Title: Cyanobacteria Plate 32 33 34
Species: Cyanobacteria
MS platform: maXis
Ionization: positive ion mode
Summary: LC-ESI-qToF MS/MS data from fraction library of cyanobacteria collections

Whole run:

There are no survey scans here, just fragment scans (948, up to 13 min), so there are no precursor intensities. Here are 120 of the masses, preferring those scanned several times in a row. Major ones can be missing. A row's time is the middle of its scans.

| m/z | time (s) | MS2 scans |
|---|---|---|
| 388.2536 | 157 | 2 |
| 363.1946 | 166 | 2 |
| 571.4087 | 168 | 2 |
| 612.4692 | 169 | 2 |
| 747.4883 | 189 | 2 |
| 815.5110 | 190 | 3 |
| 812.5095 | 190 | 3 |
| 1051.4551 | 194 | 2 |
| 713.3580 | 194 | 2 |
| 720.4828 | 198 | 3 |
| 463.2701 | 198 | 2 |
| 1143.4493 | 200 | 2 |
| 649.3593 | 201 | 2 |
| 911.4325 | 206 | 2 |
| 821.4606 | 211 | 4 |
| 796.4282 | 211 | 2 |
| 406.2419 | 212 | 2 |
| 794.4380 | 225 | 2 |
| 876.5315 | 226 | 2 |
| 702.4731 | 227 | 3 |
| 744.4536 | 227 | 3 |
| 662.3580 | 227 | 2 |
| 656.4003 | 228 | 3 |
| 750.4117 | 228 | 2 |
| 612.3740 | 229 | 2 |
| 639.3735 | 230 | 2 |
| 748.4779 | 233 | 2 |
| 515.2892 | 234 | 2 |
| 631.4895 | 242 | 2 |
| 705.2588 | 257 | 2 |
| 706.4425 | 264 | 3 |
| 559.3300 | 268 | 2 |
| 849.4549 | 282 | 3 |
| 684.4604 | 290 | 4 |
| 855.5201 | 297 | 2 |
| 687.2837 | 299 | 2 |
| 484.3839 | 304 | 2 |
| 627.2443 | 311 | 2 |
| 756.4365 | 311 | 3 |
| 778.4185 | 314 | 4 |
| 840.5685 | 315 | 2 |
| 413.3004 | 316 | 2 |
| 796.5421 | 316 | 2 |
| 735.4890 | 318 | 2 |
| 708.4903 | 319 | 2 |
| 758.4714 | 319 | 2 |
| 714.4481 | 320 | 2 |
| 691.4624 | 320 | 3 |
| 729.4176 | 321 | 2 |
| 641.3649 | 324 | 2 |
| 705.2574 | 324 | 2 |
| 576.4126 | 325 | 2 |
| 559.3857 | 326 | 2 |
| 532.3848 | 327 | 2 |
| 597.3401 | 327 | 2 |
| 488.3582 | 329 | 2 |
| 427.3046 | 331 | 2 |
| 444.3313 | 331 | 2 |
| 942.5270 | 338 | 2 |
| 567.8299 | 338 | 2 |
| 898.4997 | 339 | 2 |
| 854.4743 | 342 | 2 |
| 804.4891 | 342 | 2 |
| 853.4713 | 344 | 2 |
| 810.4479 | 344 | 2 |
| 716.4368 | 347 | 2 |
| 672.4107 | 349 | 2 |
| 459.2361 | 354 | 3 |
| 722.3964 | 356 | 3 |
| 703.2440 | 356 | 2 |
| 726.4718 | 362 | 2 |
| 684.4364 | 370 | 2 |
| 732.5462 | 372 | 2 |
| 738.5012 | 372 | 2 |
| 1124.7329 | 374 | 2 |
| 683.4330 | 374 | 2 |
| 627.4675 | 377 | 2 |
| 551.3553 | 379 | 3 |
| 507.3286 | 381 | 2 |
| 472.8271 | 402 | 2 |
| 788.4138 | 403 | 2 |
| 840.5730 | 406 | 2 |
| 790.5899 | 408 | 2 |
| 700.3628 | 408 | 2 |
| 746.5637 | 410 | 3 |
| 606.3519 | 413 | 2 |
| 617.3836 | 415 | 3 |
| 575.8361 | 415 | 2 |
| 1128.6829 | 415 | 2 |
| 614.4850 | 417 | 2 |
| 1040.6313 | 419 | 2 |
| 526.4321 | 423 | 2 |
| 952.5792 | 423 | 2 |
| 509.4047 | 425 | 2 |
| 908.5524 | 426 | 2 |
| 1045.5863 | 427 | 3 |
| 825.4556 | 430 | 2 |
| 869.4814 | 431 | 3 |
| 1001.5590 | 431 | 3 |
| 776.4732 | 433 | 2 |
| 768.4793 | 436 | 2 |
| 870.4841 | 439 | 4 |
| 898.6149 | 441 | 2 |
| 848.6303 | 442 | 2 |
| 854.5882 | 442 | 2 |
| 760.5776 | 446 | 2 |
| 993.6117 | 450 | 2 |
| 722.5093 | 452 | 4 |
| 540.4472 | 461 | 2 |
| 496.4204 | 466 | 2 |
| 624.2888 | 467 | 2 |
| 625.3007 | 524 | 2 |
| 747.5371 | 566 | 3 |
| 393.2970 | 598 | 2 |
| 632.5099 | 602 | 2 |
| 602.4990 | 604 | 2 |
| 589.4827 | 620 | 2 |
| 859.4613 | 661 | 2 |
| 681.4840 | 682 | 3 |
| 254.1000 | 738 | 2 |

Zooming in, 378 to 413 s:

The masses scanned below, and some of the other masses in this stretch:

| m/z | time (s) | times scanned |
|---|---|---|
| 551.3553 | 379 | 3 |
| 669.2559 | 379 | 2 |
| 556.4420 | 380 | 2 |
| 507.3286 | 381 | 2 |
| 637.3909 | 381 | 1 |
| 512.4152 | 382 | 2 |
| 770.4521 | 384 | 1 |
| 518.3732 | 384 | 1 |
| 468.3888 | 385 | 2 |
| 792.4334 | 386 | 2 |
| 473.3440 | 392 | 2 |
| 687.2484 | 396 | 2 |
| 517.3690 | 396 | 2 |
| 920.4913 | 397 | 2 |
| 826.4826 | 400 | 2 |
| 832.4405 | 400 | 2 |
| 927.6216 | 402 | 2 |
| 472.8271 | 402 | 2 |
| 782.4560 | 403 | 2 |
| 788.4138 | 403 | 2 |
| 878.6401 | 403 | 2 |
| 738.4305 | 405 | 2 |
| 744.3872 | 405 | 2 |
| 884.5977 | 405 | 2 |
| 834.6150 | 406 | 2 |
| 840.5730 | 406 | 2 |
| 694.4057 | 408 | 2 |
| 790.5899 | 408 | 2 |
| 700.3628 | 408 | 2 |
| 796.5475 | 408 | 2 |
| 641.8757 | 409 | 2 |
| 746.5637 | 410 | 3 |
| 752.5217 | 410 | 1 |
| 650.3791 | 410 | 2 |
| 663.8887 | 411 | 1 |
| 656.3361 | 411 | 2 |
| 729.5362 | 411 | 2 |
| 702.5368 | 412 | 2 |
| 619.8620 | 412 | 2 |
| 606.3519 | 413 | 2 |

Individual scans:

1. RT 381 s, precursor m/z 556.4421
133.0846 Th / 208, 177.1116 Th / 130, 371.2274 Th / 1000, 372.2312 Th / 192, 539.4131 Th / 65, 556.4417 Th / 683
Tentative composition C28H62NO9+. This spectrum alone may not be enough to confirm it.
Possible structures for C28H58O9 [M+NH4]+ (probability): Octaethylene glycol monododecyl ether, CCCCCCCCCCCCOCCOCCOCCOCCOCCOCCOCCOCCO (47%); something else (53%)
Peaks: m/z 556.4417 C28H62NO9+ precursor; m/z 539.4131 C28H59O9+ (loss of NH3); m/z 371.2274 C16H35O9+ (loss of C12H27N); m/z 177.1116 C8H17O4+

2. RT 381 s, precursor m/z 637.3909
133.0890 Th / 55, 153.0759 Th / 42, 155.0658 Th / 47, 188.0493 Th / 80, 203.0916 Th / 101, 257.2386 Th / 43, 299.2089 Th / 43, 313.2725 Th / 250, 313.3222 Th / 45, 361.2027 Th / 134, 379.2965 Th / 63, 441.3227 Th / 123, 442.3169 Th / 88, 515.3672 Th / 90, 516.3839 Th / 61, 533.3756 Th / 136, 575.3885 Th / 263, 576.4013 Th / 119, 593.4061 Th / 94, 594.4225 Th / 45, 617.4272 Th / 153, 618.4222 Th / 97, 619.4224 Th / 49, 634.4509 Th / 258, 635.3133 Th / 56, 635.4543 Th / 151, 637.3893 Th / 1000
The ion is C33H58NaO10+. A better scan would help confirm this.

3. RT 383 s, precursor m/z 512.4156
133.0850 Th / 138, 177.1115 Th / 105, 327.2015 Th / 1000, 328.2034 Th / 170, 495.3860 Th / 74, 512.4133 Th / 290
Likely formula C26H54O8 ([M+NH4]+, ion C26H58NO8+).
Possible structures for C26H54O8 [M+NH4]+ (probability): Dodecylheptaglycol, CCCCCCCCCCCCOCCOCCOCCOCCOCCOCCOCCO (18%); CCCCCCCCCCC(C)OCCOCCOCCOCCOCCOCCOCCO (in silico) (7%); CCCCCCCC(CCCC)OCCOCCOCCOCCOCCOCCOCCO (6%); something else (69%)
Peaks: m/z 512.4133 C26H58NO8+ precursor; m/z 495.3860 C26H55O8+ (loss of NH3); m/z 327.2015 C14H31O8+ (loss of C12H27N); m/z 177.1115 C8H17O4+; m/z 133.0850 C6H13O3+

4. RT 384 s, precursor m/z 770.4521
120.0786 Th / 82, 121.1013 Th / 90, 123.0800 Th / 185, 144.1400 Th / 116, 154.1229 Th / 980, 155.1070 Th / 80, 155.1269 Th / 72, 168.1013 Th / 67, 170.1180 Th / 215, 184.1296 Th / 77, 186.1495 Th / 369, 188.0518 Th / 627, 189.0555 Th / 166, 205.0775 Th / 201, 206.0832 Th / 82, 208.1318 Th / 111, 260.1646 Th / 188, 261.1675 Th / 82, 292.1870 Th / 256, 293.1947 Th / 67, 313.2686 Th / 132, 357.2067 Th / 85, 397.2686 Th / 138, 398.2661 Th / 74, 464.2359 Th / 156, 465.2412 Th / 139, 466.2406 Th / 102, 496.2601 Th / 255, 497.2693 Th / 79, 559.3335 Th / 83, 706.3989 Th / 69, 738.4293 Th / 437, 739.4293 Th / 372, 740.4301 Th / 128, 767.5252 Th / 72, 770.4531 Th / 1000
Tentative composition C41H64N5O7S+.
Peaks: m/z 770.4531 C41H64N5O7S+ precursor; m/z 739.4293 C40H61N5O6S+•; m/z 738.4293 C40H60N5O6S+ (loss of CH4O); m/z 706.3989 C39H56N5O5S+; m/z 466.2406 C28H36NO3S+; m/z 313.2686 C18H37N2S+; m/z 292.1870 C12H26N3O5+; m/z 260.1646 C16H22NO2+; m/z 186.1495 C10H20NO2+; m/z 170.1180 C9H16NO2+; m/z 168.1013 C9H14NO2+; m/z 155.1070 C9H15O2+; m/z 154.1229 C9H16NO+; m/z 123.0800 C8H11O+; m/z 121.1013 C9H13+

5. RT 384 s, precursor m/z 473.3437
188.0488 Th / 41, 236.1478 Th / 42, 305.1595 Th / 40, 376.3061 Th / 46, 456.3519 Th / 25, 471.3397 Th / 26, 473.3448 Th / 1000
The ion is C24H50NaO7+. Another ion of the same compound would help confirm this.

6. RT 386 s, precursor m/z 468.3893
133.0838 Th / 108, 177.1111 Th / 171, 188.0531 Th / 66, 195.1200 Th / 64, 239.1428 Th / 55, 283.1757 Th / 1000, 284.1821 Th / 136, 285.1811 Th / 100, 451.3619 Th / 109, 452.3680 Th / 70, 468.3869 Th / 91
Likely formula C24H50O7 ([M+NH4]+, ion C24H54NO7+). Class: Organooxygen compounds. A better scan would help confirm this.
Possible structures for C24H50O7 [M+NH4]+ (probability): Hexaethylene glycol monododecyl ether, CCCCCCCCCCCCOCCOCCOCCOCCOCCOCCO (28%); CCCCCCCCCCC(C)OCCOCCOCCOCCOCCOCCO (in silico) (6%); something else (66%)
Peaks: m/z 468.3869 C24H54NO7+ precursor; m/z 451.3619 C24H51O7+ (loss of NH3); m/z 283.1757 C12H27O7+ (loss of C12H27N)

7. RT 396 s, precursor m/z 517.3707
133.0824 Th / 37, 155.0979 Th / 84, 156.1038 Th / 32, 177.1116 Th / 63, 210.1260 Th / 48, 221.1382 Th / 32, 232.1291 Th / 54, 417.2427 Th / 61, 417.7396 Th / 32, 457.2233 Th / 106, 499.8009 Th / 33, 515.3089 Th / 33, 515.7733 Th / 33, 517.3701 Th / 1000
Tentative composition C26H54NaO8+. Another ion of the same compound would help confirm this.

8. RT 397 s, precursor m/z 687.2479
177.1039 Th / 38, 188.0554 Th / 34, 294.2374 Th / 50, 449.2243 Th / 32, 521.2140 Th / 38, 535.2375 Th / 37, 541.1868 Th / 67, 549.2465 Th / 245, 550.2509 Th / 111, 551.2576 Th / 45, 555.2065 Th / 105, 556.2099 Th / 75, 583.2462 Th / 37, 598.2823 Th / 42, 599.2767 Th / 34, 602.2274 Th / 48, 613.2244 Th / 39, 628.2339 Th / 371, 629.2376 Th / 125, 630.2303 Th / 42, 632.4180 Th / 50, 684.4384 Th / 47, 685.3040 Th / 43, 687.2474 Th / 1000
Precursor loses C5H8O4 to 555.2065, C6H10O4 to 541.1868. No formula scored well. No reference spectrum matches.

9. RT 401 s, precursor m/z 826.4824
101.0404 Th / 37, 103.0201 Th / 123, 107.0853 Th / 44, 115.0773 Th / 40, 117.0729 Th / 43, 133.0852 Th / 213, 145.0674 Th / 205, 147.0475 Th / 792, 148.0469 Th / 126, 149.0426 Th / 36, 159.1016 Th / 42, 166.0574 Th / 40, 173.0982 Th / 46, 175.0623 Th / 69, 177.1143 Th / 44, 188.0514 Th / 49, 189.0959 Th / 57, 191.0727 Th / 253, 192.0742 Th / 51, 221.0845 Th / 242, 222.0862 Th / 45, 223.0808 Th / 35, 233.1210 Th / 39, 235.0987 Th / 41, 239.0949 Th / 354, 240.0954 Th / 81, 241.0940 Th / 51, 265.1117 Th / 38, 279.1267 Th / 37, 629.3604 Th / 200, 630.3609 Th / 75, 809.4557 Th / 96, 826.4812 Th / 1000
Precursor loses NH3 to 809.4557. Low-mass fragments fit 107.0853 C8H11+. No formula scored well. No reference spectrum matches.

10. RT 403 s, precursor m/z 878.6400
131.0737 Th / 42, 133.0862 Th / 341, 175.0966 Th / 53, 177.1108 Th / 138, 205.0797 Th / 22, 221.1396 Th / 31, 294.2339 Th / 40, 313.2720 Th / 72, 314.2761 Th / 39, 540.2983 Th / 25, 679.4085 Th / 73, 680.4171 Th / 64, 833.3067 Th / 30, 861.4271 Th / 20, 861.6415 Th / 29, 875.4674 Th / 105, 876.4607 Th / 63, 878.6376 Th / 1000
Likely formula C43H88O16 ([M+NH4]+, ion C43H92NO16+).
Possible structures for C43H88O16 [M+NH4]+ (probability): CCCCCCCCCCCCCOCCOCCOCCOCCOCCOCCOCCOCCOCCOCCOCCOCCOCCOCCOCCO (46%); CC(C)CCCCCCCCCCOCCOCCOCCOCCOCCOCCOCCOCCOCCOCCOCCOCCOCCOCCOCCO (3%); something else (51%)
Peaks: m/z 878.6376 C43H92NO16+ precursor; m/z 679.4085 C30H63O16+ (loss of C13H29N); m/z 313.2720 C19H37O3+; m/z 294.2339 C22H30+•; m/z 221.1396 C10H21O5+; m/z 177.1108 C8H17O4+; m/z 175.0966 C8H15O4+; m/z 133.0862 C6H13O3+

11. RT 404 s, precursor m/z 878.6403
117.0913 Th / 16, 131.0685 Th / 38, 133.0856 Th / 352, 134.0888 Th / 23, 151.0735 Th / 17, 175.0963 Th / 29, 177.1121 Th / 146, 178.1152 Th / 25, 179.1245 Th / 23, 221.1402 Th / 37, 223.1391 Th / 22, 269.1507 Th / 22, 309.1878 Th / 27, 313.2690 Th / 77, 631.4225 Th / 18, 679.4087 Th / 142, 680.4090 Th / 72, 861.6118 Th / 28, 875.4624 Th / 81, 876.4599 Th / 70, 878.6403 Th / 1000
Tentative composition C43H92NO16+.
Peaks: m/z 878.6403 C43H92NO16+ precursor; m/z 861.6118 C43H89O16+ (loss of NH3); m/z 680.4090 C29H62NO16+ (loss of C14H30); m/z 679.4087 C30H63O16+ (loss of C13H29N); m/z 631.4225 C30H63O13+; m/z 221.1402 C13H19NO2+•; m/z 177.1121 C8H17O4+; m/z 175.0963 C8H15O4+; m/z 133.0856 C6H13O3+; m/z 117.0913 C6H13O2+

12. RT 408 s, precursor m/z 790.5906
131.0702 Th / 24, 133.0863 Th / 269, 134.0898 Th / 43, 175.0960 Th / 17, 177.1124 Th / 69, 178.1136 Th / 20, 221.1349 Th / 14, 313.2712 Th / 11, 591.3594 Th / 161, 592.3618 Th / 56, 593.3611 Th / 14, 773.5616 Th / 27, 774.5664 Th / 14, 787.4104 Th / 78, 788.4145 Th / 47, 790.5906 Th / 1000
Tentative composition C39H84NO14+. This spectrum alone may not be enough to confirm it.
Possible structures for C39H80O14 [M+NH4]+ (probability): CCCCCCCCCCCCCOCCOCCOCCOCCOCCOCCOCCOCCOCCOCCOCCOCCOCCO (19%); something else (81%)
Peaks: m/z 790.5906 C39H84NO14+ precursor; m/z 773.5616 C39H81O14+ (loss of NH3); m/z 591.3594 C26H55O14+ (loss of C13H29N); m/z 177.1124 C8H17O4+; m/z 175.0960 C8H15O4+; m/z 133.0863 C6H13O3+; m/z 131.0702 C6H11O3+

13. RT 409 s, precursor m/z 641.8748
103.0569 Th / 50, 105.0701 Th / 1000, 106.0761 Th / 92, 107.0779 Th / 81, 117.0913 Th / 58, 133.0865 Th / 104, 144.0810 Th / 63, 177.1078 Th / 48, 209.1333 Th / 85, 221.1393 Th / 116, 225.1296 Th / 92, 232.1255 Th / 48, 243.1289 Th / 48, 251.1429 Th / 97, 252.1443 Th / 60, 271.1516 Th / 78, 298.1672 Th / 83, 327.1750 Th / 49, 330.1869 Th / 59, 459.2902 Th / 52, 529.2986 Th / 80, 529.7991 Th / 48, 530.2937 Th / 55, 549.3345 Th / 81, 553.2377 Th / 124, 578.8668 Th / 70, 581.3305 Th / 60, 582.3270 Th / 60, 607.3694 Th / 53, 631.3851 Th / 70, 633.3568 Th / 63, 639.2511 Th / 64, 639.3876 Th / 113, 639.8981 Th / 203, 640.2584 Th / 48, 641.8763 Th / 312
Low-mass fragments fit 144.0810 C10H10N+, 133.0865 C6H13O3+, 117.0913 C6H13O2+, 105.0701 C8H9+. No formula scored well. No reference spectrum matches.

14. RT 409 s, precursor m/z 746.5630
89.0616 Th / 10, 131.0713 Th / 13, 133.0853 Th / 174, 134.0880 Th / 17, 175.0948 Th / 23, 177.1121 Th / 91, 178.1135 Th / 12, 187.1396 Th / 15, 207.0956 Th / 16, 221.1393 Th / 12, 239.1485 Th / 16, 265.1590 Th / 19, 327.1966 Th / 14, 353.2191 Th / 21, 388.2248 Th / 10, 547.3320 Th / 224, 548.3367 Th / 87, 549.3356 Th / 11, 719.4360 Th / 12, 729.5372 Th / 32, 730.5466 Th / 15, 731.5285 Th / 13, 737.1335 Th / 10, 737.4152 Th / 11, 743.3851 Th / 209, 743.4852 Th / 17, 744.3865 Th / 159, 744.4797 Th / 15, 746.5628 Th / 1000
Tentative composition C37H80NO13+. A better scan would help confirm this.
Possible structures for C37H76O13 [M+NH4]+ (probability): CCCCCCCCCCCCCOCCOCCOCCOCCOCCOCCOCCOCCOCCOCCOCCOCCO (7%); CC(C)CCCCCCCCCCOCCOCCOCCOCCOCCOCCOCCOCCOCCOCCOCCOCCO (3%); something else (90%)
Peaks: m/z 746.5628 C37H80NO13+ precursor; m/z 729.5372 C37H77O13+ (loss of NH3); m/z 547.3320 C24H51O13+ (loss of C13H29N); m/z 327.1966 C21H27O3+; m/z 265.1590 C19H21O+; m/z 239.1485 C10H23O6+; m/z 221.1393 C10H21O5+; m/z 177.1121 C8H17O4+; m/z 133.0853 C6H13O3+; m/z 131.0713 C6H11O3+

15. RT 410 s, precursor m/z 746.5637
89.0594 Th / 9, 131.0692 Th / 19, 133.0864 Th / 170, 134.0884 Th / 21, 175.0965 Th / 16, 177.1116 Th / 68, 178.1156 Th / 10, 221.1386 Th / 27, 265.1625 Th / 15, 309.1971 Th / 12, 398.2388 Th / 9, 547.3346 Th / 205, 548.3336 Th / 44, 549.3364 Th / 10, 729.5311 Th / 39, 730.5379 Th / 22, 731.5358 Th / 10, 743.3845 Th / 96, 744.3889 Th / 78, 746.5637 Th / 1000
Tentative composition C37H80NO13+. A better scan would help confirm this.
Possible structures for C37H76O13 [M+NH4]+ (probability): CCCCCCCCCCCCCOCCOCCOCCOCCOCCOCCOCCOCCOCCOCCOCCOCCO (7%); CC(C)CCCCCCCCCCOCCOCCOCCOCCOCCOCCOCCOCCOCCOCCOCCOCCO (3%); something else (90%)
Peaks: m/z 746.5637 C37H80NO13+ precursor; m/z 729.5311 C37H77O13+ (loss of NH3); m/z 547.3346 C24H51O13+ (loss of C13H29N); m/z 398.2388 C17H36NO9+; m/z 221.1386 C10H21O5+; m/z 177.1116 C8H17O4+; m/z 175.0965 C8H15O4+; m/z 133.0864 C6H13O3+; m/z 131.0692 C6H11O3+; m/z 89.0594 C4H9O2+

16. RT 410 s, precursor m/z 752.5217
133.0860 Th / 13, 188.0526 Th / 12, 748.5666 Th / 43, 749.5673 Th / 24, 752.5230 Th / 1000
Tentative composition C40H76NNaO8P+. A better scan would help confirm this.

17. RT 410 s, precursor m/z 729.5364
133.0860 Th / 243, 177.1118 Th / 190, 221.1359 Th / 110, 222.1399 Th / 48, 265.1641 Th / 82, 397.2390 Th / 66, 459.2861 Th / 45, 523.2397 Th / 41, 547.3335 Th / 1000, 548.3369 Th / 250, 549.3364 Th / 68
Likely formula C37H76O13 ([M+H]+, ion C37H77O13+). Class: Organooxygen compounds.
Possible structures for C37H76O13 [M+H]+ (probability): CCCCCCCCCCCC(C)OCCOCCOCCOCCOCCOCCOCCOCCOCCOCCOCCOCCO (in silico) (12%); CCCCCCCCCCCCCOCCOCCOCCOCCOCCOCCOCCOCCOCCOCCOCCOCCO (8%); CCCCCCCC(CCCCC)OCCOCCOCCOCCOCCOCCOCCOCCOCCOCCOCCOCCO (4%); CCCCCCC(CCCCC)COCCOCCOCCOCCOCCOCCOCCOCCOCCOCCOCCOCCO (3%); something else (73%)
Peaks: m/z 547.3335 C24H51O13+ (loss of C13H26); m/z 397.2390 C25H33O4+; m/z 265.1641 C12H25O6+; m/z 177.1118 C8H17O4+; m/z 133.0860 C6H13O3+

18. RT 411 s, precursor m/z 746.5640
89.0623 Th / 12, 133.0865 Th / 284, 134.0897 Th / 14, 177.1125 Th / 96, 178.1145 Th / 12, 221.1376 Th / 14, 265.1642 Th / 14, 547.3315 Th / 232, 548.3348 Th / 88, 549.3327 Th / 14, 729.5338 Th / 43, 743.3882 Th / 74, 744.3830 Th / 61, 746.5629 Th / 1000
Elutes with scan 17, and the two masses fit one molecule, C37H76O13, as [M+H]+ there and [M+NH4]+ here. The ion is then C37H80NO13+.
Possible structures for C37H76O13 [M+NH4]+ (probability): CCCCCCCCCCCCCOCCOCCOCCOCCOCCOCCOCCOCCOCCOCCOCCOCCO (9%); CCCCCCCCCCCC(C)OCCOCCOCCOCCOCCOCCOCCOCCOCCOCCOCCOCCO (in silico) (6%); something else (85%)
Peaks: m/z 746.5629 C37H80NO13+ precursor; m/z 729.5338 C37H77O13+ (loss of NH3); m/z 547.3315 C24H51O13+ (loss of C13H29N); m/z 265.1642 C12H25O6+; m/z 221.1376 C10H21O5+; m/z 177.1125 C8H17O4+; m/z 133.0865 C6H13O3+

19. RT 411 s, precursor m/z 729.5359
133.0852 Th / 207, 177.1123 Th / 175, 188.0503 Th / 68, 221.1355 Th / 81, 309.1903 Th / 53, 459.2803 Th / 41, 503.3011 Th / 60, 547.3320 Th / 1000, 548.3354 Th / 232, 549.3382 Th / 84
Likely formula C37H76O13 ([M+H]+, ion C37H77O13+). Class: Organooxygen compounds.
Possible structures for C37H76O13 [M+H]+ (probability): CCCCCCCCCCCC(C)OCCOCCOCCOCCOCCOCCOCCOCCOCCOCCOCCOCCO (in silico) (12%); CCCCCCCCCCCCCOCCOCCOCCOCCOCCOCCOCCOCCOCCOCCOCCOCCO (8%); CCCCCCCC(CCCCC)OCCOCCOCCOCCOCCOCCOCCOCCOCCOCCOCCOCCO (4%); CCCCCCC(CCCCC)COCCOCCOCCOCCOCCOCCOCCOCCOCCOCCOCCOCCO (3%); something else (73%)
Peaks: m/z 547.3320 C24H51O13+ (loss of C13H26); m/z 459.2803 C20H43O11+; m/z 309.1903 C14H29O7+; m/z 177.1123 C8H17O4+; m/z 133.0852 C6H13O3+

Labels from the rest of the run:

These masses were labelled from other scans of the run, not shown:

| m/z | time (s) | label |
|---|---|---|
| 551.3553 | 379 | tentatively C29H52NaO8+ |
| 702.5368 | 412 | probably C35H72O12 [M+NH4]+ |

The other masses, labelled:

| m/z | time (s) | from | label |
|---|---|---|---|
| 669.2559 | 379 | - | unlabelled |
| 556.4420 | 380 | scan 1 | tentatively C28H62NO9+ |
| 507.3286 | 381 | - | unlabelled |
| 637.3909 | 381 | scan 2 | probably C33H58NaO10+ |
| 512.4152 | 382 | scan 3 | probably C26H54O8 [M+NH4]+ |
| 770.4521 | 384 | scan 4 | tentatively C41H64N5O7S+ |
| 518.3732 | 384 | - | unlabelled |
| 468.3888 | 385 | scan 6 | probably C24H50O7 [M+NH4]+ |
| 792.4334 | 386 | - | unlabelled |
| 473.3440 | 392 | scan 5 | probably C24H50NaO7+ |
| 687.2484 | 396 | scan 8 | unlabelled |
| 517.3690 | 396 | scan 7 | tentatively C26H54NaO8+ |
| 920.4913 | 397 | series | likely a PEG-type polymer or detergent, in a series with steps of C2H4O |
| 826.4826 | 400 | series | likely a PEG-type polymer or detergent, in a series with steps of C2H4O |
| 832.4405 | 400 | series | likely a PEG-type polymer or detergent, in a series with steps of C2H4O |
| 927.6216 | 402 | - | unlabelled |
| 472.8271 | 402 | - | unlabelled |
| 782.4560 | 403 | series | likely a PEG-type polymer or detergent, in a series with steps of C2H4O |
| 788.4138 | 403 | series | likely a PEG-type polymer or detergent, in a series with steps of C2H4O |
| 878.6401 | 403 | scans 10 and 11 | probably C43H88O16 [M+NH4]+ |
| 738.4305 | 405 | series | likely a PEG-type polymer or detergent, in a series with steps of C2H4O |
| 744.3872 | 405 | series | likely a PEG-type polymer or detergent, in a series with steps of C2H4O |
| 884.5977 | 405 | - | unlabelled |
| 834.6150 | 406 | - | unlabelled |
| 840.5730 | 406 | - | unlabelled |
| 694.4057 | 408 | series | likely a PEG-type polymer or detergent, in a series with steps of C2H4O |
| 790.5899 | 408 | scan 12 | tentatively C39H84NO14+ |
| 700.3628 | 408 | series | likely a PEG-type polymer or detergent, in a series with steps of C2H4O |
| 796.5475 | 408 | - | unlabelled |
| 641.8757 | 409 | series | likely a PEG-type polymer or detergent, in a series with steps of C2H4O |
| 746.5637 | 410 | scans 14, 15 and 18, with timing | probably [M+NH4]+ of the molecule that gives 729.5362 (C37H76O13) |
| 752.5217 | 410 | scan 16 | tentatively C40H76NNaO8P+ |
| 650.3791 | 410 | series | likely a PEG-type polymer or detergent, in a series with steps of C2H4O |
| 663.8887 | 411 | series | likely a PEG-type polymer or detergent, in a series with steps of C2H4O |
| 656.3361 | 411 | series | likely a PEG-type polymer or detergent, in a series with steps of C2H4O |
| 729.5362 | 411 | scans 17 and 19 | probably C37H76O13 [M+H]+ |
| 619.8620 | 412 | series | likely a PEG-type polymer or detergent, in a series with steps of C2H4O |
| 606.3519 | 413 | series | likely a PEG-type polymer or detergent, in a series with steps of C2H4O |

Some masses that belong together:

- At 411 s, 2 masses probably come from one molecule, C37H76O13: 729.5362 [M+H]+ and 746.5637 [M+NH4]+.